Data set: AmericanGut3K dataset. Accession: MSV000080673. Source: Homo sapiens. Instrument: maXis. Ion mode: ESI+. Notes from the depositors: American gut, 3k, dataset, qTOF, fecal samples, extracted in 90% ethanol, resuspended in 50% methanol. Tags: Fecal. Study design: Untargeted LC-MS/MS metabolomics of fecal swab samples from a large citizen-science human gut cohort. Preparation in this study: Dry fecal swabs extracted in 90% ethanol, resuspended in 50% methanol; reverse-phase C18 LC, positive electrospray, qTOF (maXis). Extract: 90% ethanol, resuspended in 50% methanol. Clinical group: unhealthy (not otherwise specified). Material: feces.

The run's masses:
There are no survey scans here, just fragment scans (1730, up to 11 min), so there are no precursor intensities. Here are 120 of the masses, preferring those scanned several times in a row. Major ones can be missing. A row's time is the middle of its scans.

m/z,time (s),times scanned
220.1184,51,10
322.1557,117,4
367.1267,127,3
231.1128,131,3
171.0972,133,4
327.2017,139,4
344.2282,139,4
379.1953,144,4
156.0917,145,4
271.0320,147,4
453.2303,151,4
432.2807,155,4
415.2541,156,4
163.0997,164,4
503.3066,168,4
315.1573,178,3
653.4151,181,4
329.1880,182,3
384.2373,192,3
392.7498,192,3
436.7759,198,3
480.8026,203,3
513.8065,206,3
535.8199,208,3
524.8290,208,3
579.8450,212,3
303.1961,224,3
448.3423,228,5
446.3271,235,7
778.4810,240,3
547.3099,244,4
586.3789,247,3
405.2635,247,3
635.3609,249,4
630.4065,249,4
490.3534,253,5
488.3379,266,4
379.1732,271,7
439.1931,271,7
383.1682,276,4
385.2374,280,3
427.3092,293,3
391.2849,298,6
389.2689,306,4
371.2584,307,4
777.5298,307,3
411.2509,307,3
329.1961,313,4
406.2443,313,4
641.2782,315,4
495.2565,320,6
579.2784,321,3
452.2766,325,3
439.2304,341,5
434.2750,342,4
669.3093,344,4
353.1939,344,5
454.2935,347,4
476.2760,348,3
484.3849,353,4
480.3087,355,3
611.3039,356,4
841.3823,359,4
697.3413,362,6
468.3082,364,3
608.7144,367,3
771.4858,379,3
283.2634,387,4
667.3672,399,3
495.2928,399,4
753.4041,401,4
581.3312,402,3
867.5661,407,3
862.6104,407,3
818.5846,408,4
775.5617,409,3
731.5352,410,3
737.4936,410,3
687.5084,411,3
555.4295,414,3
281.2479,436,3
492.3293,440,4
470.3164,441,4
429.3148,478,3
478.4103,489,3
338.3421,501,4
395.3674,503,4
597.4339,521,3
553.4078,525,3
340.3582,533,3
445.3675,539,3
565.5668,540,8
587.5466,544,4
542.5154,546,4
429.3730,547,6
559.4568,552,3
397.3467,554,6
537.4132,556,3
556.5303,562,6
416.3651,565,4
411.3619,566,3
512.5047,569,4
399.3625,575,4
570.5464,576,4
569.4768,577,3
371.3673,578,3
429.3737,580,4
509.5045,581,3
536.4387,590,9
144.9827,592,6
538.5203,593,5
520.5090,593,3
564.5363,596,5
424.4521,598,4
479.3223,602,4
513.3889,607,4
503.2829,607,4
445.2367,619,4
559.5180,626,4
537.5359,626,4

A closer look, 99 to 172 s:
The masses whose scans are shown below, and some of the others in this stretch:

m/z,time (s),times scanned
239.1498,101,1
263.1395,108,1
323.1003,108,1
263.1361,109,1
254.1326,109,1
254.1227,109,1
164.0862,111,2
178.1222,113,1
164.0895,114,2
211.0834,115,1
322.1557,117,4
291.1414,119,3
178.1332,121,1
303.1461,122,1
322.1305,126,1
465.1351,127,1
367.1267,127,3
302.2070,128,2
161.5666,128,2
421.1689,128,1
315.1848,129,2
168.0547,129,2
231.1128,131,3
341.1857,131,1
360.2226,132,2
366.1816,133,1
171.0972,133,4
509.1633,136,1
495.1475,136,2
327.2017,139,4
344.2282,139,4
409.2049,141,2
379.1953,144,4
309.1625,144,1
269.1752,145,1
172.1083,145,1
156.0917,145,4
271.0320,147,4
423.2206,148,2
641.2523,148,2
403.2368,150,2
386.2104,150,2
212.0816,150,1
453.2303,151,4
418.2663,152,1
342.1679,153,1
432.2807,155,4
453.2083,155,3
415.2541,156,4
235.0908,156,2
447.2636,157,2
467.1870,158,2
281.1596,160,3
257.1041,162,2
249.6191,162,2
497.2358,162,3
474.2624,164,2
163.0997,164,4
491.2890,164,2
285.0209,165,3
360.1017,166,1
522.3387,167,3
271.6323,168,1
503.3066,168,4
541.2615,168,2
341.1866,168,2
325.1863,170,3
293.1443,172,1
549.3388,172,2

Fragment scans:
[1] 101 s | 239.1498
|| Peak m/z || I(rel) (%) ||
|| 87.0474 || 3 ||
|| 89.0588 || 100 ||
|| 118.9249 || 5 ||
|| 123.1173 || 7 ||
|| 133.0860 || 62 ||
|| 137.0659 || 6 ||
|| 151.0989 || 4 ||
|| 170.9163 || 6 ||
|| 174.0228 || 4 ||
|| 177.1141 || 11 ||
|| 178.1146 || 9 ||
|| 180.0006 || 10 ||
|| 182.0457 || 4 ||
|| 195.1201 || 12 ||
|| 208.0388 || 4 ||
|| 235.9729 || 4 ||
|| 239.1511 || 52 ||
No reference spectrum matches. Tentative formulas, best first: C10H23O6+ 0.28. Low-mass fragments fit 89.0588 C4H9O2+.

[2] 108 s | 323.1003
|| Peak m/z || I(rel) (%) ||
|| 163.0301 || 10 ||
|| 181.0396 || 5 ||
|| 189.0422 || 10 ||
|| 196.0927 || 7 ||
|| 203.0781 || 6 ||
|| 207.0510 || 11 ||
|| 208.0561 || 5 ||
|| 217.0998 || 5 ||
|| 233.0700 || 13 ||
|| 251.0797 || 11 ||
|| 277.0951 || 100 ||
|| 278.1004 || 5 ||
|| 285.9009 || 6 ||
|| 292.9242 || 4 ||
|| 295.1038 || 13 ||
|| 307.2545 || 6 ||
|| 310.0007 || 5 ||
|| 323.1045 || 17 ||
Ion formula probably C18H15N2O4+. This scan alone may not settle the call. (p = 0.73).
Assigned peaks:
189.0422 C10H7NO3+•
207.0510 C10H9NO4+•
217.0998 C17H13+
233.0700 C15H9N2O+ (C3H6O3 lost)
251.0797 C15H11N2O2+ (C3H4O2 lost)
277.0951 C17H13N2O2+ (CH2O2 lost)
323.1045 C18H15N2O4+ (precursor)

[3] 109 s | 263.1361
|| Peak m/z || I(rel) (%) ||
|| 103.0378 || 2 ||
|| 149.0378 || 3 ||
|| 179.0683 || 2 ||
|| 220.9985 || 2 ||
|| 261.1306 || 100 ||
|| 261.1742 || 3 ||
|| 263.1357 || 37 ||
Ion formula probably C12H20N2NaO3+. This ion alone may not settle the call.

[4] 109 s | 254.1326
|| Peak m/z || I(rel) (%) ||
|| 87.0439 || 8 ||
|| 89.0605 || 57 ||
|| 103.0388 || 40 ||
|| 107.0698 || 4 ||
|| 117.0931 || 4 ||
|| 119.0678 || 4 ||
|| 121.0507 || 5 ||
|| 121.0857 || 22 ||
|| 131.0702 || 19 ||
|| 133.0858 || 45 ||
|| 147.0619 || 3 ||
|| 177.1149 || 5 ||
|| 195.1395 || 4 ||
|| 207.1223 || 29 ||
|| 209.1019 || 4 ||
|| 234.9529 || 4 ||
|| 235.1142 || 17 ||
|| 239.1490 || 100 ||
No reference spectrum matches. Formula: undetermined. Low-mass fragments fit 121.0857 C5H13O3+, 103.0388 C4H7O3+, 87.0439 C4H7O2+.

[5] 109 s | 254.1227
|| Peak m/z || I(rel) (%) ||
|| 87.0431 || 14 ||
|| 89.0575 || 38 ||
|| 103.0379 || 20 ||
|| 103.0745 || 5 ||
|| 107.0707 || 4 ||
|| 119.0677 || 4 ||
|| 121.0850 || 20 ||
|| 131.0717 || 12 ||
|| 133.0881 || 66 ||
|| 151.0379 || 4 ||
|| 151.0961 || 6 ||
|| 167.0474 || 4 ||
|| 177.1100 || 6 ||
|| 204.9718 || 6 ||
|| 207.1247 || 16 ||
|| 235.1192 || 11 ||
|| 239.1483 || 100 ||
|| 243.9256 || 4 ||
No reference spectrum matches. Formula: undetermined. Low-mass fragments fit 121.0850 C5H13O3+, 103.0379 C4H7O3+, 87.0431 C4H7O2+.

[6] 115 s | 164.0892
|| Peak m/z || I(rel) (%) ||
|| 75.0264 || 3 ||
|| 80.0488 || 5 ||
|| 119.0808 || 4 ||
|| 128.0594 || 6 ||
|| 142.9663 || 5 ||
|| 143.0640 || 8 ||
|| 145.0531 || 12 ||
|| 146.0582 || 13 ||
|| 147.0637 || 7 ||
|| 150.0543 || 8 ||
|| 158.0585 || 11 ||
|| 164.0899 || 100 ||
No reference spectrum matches. Formula: undetermined. Low-mass fragments fit 119.0808 C4H11N2O2+.

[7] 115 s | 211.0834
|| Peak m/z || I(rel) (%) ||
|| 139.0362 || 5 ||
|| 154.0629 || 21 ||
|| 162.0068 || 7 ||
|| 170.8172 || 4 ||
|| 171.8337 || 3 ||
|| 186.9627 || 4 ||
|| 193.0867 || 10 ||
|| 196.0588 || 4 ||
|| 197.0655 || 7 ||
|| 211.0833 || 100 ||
Ion formula probably C8H11N4O3+.

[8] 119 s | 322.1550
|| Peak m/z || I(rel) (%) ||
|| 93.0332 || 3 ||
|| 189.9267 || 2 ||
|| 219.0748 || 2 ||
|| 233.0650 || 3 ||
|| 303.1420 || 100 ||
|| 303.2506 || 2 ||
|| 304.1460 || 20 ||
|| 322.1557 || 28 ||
Ion formula probably C19H20N3O2+.

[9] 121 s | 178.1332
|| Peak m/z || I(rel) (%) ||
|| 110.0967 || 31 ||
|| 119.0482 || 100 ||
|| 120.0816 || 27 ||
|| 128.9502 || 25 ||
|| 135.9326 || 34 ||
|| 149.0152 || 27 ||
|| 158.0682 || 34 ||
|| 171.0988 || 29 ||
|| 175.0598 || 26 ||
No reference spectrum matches. Formula: undetermined. Low-mass fragments fit 120.0816 C8H10N+, 110.0967 C7H12N+.

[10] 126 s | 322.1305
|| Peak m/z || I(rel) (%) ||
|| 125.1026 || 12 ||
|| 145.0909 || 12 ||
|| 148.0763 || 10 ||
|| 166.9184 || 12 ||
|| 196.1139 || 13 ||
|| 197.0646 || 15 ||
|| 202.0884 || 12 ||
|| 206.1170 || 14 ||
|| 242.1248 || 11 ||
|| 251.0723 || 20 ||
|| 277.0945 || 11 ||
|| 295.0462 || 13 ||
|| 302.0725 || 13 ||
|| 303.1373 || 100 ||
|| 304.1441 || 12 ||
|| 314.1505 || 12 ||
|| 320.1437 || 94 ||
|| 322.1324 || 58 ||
Ion formula probably C17H16N5O2+. This scan alone may not settle the call.

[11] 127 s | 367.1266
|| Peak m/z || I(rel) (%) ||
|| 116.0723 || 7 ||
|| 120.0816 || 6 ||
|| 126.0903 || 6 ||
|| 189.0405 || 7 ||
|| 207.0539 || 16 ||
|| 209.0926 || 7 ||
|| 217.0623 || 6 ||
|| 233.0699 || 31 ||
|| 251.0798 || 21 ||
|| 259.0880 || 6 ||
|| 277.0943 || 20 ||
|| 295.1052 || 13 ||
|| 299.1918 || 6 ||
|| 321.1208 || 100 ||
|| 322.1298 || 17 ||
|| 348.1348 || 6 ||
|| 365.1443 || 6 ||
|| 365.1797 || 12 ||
Ion formula probably C20H19N2O5+. This scan alone may not settle the call. (p = 0.80).
Assigned peaks:
126.0903 C7H12NO+
207.0539 C13H7N2O+
209.0926 C10H13N2O3+
233.0699 C15H9N2O+
251.0798 C15H11N2O2+
277.0943 C14H15NO5+•
295.1052 C17H15N2O3+ (C3H4O2 lost)
321.1208 C19H17N2O3+ (CH2O2 lost)
322.1298 C19H18N2O3+•

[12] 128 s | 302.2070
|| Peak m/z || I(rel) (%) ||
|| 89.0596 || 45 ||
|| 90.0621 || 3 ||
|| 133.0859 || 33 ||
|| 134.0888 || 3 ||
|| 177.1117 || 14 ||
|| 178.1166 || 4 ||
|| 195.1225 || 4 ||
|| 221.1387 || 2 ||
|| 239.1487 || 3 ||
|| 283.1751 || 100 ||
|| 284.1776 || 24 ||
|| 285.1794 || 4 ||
Likely magnesium adduct ion: MgC16H31O2Na+. (p = 0.53)

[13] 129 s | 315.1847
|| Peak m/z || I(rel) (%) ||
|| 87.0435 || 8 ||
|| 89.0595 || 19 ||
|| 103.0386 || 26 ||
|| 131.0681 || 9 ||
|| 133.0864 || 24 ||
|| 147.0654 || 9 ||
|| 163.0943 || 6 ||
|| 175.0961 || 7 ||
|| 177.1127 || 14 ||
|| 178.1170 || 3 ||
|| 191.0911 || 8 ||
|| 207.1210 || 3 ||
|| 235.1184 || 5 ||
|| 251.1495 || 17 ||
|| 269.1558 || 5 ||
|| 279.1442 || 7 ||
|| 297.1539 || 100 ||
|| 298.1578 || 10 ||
Likely magnesium adduct ion: MgC15H31O3S+. (p = 0.50)

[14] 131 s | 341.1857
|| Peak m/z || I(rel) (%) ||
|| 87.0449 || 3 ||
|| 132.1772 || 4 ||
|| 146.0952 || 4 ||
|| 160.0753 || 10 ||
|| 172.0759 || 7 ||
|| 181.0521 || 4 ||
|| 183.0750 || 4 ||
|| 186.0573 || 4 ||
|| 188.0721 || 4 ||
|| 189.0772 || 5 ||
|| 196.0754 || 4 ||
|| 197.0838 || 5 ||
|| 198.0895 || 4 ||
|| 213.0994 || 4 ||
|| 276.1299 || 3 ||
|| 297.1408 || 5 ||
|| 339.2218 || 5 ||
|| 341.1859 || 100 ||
Likely formula C20H24N2O3 ([M+H]+, ion C20H25N2O3+).

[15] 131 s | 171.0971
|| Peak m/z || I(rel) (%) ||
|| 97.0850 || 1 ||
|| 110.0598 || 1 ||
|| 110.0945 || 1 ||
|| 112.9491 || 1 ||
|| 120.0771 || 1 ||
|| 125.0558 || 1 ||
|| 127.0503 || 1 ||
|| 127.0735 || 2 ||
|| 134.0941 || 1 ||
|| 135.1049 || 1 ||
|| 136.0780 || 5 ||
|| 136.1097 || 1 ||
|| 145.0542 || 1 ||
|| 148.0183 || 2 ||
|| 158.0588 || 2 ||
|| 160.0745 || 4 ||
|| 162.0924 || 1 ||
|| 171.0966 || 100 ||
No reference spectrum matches. Formula: undetermined. Losses from the precursor: C2H6O to 125.0558.

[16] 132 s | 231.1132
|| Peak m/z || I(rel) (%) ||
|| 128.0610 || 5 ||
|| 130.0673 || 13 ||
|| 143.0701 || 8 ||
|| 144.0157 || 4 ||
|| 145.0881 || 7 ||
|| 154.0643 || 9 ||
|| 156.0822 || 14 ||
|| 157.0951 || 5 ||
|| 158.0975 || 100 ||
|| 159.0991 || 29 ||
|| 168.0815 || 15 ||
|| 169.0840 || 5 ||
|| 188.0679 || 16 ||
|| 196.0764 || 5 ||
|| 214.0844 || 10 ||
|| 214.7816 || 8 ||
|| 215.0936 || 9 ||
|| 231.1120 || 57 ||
The ion is C13H15N2O2+. This scan alone may not settle the call.

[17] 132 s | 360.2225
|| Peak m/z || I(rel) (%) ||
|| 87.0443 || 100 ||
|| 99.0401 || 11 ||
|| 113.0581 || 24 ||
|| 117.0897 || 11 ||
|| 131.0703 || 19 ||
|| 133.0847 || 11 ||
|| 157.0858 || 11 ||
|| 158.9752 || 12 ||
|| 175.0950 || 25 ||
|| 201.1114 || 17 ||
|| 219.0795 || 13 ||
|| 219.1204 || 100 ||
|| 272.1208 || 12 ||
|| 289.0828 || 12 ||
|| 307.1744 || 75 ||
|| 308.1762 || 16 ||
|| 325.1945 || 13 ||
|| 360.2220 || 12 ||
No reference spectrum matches. Formula: undetermined. Low-mass fragments fit 131.0703 C6H11O3+, 87.0443 C4H7O2+.

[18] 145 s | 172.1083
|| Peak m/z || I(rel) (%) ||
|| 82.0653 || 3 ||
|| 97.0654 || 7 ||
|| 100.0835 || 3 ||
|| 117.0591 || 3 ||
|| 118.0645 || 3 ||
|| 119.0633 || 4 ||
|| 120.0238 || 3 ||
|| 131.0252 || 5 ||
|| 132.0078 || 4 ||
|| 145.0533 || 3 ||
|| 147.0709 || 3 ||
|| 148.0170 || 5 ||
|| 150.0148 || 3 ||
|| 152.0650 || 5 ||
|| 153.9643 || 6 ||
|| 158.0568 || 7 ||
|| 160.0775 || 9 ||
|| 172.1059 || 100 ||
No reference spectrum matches. Formula: undetermined. Low-mass fragments fit 97.0654 C6H9O+, 82.0653 C5H8N+.

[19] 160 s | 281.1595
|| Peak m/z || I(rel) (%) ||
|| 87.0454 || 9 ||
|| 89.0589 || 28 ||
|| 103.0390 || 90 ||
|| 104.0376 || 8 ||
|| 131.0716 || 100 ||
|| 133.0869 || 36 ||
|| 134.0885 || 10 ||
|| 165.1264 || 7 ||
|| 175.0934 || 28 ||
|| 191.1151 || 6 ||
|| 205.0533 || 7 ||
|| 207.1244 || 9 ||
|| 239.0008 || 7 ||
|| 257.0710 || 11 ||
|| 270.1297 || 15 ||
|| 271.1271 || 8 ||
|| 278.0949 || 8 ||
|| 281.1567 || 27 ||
Ion formula probably C12H25O7+. This scan alone may not settle the call.

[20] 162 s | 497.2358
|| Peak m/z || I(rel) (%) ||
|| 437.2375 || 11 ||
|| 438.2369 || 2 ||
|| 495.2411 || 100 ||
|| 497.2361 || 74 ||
Ion formula probably C20H42KO11+. This ion alone may not settle the call.

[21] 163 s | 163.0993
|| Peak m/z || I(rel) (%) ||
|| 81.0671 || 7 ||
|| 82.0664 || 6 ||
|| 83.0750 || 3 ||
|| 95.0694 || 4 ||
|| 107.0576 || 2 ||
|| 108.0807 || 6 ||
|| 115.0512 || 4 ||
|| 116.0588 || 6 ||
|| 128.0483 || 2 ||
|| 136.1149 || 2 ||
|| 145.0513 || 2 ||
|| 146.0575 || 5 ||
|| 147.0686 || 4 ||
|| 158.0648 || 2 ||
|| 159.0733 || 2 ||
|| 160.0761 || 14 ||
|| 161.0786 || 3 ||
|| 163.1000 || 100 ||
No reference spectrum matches. Formula: undetermined. Low-mass fragments fit 108.0807 C7H10N+.

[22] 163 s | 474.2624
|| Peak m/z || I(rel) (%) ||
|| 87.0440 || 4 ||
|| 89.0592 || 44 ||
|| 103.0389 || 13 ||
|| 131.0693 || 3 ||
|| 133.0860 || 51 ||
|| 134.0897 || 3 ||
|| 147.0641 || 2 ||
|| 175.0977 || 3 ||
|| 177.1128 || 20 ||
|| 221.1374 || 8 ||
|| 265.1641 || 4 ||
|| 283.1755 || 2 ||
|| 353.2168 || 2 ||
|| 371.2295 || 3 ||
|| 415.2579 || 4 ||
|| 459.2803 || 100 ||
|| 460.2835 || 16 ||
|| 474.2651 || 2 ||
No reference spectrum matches. Formula: undetermined. Low-mass fragments fit 103.0389 C4H7O3+, 89.0592 C4H9O2+.

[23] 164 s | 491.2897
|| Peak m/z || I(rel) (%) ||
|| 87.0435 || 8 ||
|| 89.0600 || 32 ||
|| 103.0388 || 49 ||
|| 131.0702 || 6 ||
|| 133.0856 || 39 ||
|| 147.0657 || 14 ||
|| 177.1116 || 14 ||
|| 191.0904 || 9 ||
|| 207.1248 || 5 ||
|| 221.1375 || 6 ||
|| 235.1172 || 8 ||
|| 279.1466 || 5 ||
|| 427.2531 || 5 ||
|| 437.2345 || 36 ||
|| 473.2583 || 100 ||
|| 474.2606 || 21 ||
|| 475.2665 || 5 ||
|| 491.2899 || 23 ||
Ion formula probably C28H44O5P+. This spectrum alone may not be enough to confirm it.

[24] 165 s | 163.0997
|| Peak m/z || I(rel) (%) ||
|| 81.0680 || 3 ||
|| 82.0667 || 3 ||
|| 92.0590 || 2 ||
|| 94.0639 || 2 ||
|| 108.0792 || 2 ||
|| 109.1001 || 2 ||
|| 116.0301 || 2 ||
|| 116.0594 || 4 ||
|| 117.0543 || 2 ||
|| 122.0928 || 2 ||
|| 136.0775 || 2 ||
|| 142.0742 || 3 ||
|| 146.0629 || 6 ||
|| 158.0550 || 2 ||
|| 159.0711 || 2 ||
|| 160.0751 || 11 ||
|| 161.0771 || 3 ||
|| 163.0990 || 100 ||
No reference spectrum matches. Formula: undetermined. Low-mass fragments fit 109.1001 C8H13+.

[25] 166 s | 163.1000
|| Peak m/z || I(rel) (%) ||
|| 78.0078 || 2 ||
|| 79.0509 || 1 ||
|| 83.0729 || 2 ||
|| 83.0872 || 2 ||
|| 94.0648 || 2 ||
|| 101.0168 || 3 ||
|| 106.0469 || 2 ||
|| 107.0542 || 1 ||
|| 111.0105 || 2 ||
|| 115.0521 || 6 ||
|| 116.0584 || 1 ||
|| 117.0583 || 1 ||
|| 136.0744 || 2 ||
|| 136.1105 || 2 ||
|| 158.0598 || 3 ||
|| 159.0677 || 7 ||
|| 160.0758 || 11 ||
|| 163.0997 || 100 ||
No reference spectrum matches. Formula: undetermined. Losses from the precursor: C2H6O to 117.0583. Low-mass fragments fit 94.0648 C6H8N+.

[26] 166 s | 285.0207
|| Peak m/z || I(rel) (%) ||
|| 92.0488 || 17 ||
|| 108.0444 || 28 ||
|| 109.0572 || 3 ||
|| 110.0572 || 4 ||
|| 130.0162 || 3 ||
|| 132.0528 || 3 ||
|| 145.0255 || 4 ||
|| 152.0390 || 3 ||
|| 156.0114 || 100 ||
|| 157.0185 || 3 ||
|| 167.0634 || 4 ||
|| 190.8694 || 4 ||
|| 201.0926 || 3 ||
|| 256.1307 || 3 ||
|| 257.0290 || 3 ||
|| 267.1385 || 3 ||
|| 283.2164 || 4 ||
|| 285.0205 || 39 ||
[M+H]+ of C10H9ClN4O2S; probably Sulfachloropyridazine, Nc1ccc(S(=O)(=O)Nc2ccc(Cl)nn2)cc1 or a near isomer. (p = 0.82). Class: Benzene and substituted derivatives. This scan alone may not settle the call.
Assigned peaks:
92.0488 C6H6N+
108.0444 C6H6NO+
156.0114 C6H6NO2S+
285.0205 C10H10ClN4O2S+ (precursor)

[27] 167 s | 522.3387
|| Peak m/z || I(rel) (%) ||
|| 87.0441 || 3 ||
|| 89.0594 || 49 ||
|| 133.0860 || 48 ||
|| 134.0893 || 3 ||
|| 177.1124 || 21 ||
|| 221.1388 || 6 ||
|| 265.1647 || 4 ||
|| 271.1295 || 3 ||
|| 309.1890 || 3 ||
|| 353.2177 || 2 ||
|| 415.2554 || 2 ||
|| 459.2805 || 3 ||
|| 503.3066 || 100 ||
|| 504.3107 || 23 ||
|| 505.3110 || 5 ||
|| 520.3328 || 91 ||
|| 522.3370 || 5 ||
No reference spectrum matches. Formula: undetermined. Low-mass fragments fit 89.0594 C4H9O2+.

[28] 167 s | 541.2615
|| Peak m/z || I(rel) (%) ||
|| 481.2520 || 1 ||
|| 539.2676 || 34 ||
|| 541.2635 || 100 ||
Ion formula probably C22H46KO12+. This ion alone may not settle the call.

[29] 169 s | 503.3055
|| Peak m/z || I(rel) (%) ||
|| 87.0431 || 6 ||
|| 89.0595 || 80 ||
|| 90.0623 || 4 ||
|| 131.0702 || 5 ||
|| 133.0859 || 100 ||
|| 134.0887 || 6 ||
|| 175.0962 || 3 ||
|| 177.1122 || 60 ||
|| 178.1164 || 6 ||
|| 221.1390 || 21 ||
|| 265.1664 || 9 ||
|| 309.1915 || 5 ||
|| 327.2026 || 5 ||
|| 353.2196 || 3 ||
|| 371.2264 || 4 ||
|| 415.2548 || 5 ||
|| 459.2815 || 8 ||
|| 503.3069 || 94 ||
C22H46O12, seen as [M+H]+. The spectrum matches undecaethylene glycol, OCCOCCOCCOCCOCCOCCOCCOCCOCCOCCOCCO (MSI level 2). Class: Organic oxygen compounds > Organooxygen compounds.
Assigned peaks:
87.0431 C4H7O2+
89.0595 C4H9O2+
131.0702 C6H11O3+
175.0962 C8H15O4+
177.1122 C8H17O4+
221.1390 C10H21O5+
327.2026 C14H31O8+
459.2815 C20H43O11+ (C2H4O lost)
503.3069 C22H47O12+ (precursor)

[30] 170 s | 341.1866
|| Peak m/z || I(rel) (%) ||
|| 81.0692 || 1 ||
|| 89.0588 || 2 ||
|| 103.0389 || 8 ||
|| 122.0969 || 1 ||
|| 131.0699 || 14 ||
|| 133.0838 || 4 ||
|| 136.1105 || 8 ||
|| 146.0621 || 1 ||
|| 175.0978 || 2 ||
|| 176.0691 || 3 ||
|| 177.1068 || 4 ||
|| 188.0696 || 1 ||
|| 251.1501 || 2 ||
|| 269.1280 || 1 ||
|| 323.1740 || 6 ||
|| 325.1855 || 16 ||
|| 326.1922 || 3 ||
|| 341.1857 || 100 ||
Likely formula C20H24N2O3 ([M+H]+, ion C20H25N2O3+). This scan alone may not settle the call. (p = 0.77).
Candidates for C20H24N2O3 [M+H]+, with the chance of each:
3-hydroxyquinidine, C=CC1(O)CN2CCC1CC2C(O)c1ccnc2ccc(OC)cc12 22%
Quinine N-Oxide, C=CC1C[N+]2([O-])CCC1CC2C(O)c1ccnc2ccc(OC)cc12 12%
other 66%
Assigned peaks:
81.0692 C6H9+
103.0389 C4H7O3+
122.0969 C8H12N+
131.0699 C6H11O3+
175.0978 C11H13NO+•
176.0691 C10H10NO2+
188.0696 C11H10NO2+
251.1501 C14H21NO3+•
269.1280 C16H17N2O2+ (C4H8O lost)
323.1740 C20H23N2O2+ (H2O lost)
341.1857 C20H25N2O3+ (precursor)

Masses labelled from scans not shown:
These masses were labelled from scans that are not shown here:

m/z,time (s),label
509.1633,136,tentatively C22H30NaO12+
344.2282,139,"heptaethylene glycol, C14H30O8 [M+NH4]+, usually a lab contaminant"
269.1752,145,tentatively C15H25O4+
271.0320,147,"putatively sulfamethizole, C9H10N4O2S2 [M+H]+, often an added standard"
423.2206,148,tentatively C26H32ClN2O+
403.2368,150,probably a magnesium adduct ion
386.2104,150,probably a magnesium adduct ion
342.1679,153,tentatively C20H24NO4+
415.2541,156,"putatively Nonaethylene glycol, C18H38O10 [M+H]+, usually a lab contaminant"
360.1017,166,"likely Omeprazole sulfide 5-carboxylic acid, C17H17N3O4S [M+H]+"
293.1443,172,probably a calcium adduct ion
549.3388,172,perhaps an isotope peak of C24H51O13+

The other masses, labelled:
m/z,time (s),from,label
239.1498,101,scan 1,unknown
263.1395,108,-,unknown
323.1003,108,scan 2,tentatively C18H15N2O4+
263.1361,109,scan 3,tentatively C12H20N2NaO3+
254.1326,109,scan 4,unknown
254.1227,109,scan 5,unknown
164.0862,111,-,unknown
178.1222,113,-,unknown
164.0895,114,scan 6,unknown
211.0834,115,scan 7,tentatively C8H11N4O3+
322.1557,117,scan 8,tentatively C19H20N3O2+
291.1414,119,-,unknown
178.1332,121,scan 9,unknown
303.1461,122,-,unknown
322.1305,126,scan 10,tentatively C17H16N5O2+
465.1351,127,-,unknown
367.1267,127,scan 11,tentatively C20H19N2O5+
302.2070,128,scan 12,probably a magnesium adduct ion
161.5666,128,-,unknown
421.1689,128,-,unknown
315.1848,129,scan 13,probably a magnesium adduct ion
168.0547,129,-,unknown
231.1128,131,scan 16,probably C13H15N2O2+
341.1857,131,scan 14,probably C20H24N2O3 [M+H]+
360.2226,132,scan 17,unknown
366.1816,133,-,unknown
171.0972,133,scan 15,unknown
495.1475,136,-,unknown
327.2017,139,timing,"probably [M+H]+ of the molecule that gives 344.2282 (heptaethylene glycol), usually a lab contaminant"
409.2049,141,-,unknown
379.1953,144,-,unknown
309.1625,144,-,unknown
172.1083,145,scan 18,unknown
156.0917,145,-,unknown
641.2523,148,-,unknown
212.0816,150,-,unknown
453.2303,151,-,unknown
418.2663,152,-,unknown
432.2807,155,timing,"probably [M+NH4]+ of the molecule that gives 415.2541 (putatively Nonaethylene glycol), usually a lab contaminant"
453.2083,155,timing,"probably [M+K]+ of the molecule that gives 415.2541 (putatively Nonaethylene glycol), usually a lab contaminant"
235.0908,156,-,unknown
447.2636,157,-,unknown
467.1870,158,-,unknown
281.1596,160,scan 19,tentatively C12H25O7+
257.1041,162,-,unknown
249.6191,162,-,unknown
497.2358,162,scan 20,tentatively C20H42KO11+
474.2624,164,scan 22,unknown
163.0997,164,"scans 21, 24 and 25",unknown
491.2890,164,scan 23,tentatively C28H44O5P+
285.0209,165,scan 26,"likely Sulfachloropyridazine or an isomer, C10H9ClN4O2S [M+H]+, often an added standard"
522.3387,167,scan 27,unknown
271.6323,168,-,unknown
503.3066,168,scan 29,"putatively undecaethylene glycol, C22H46O12 [M+H]+, usually a lab contaminant"
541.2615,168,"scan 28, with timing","probably [M+K]+ of the molecule that gives 503.3066 (putatively undecaethylene glycol), usually a lab contaminant"
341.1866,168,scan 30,probably C20H24N2O3 [M+H]+
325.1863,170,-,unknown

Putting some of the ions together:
- At 139 s, 2 masses probably come from one molecule, heptaethylene glycol (C14H30O8), usually a lab contaminant: 344.2282 [M+NH4]+ and 327.2017 [M+H]+.
- At 156 s, 3 masses probably come from one molecule, putatively Nonaethylene glycol (C18H38O10), usually a lab contaminant: 415.2541 [M+H]+, 432.2807 [M+NH4]+ and 453.2083 [M+K]+.
- At 168 s, 2 masses probably come from one molecule, putatively undecaethylene glycol (C22H46O12), usually a lab contaminant: 503.3066 [M+H]+ and 541.2615 [M+K]+.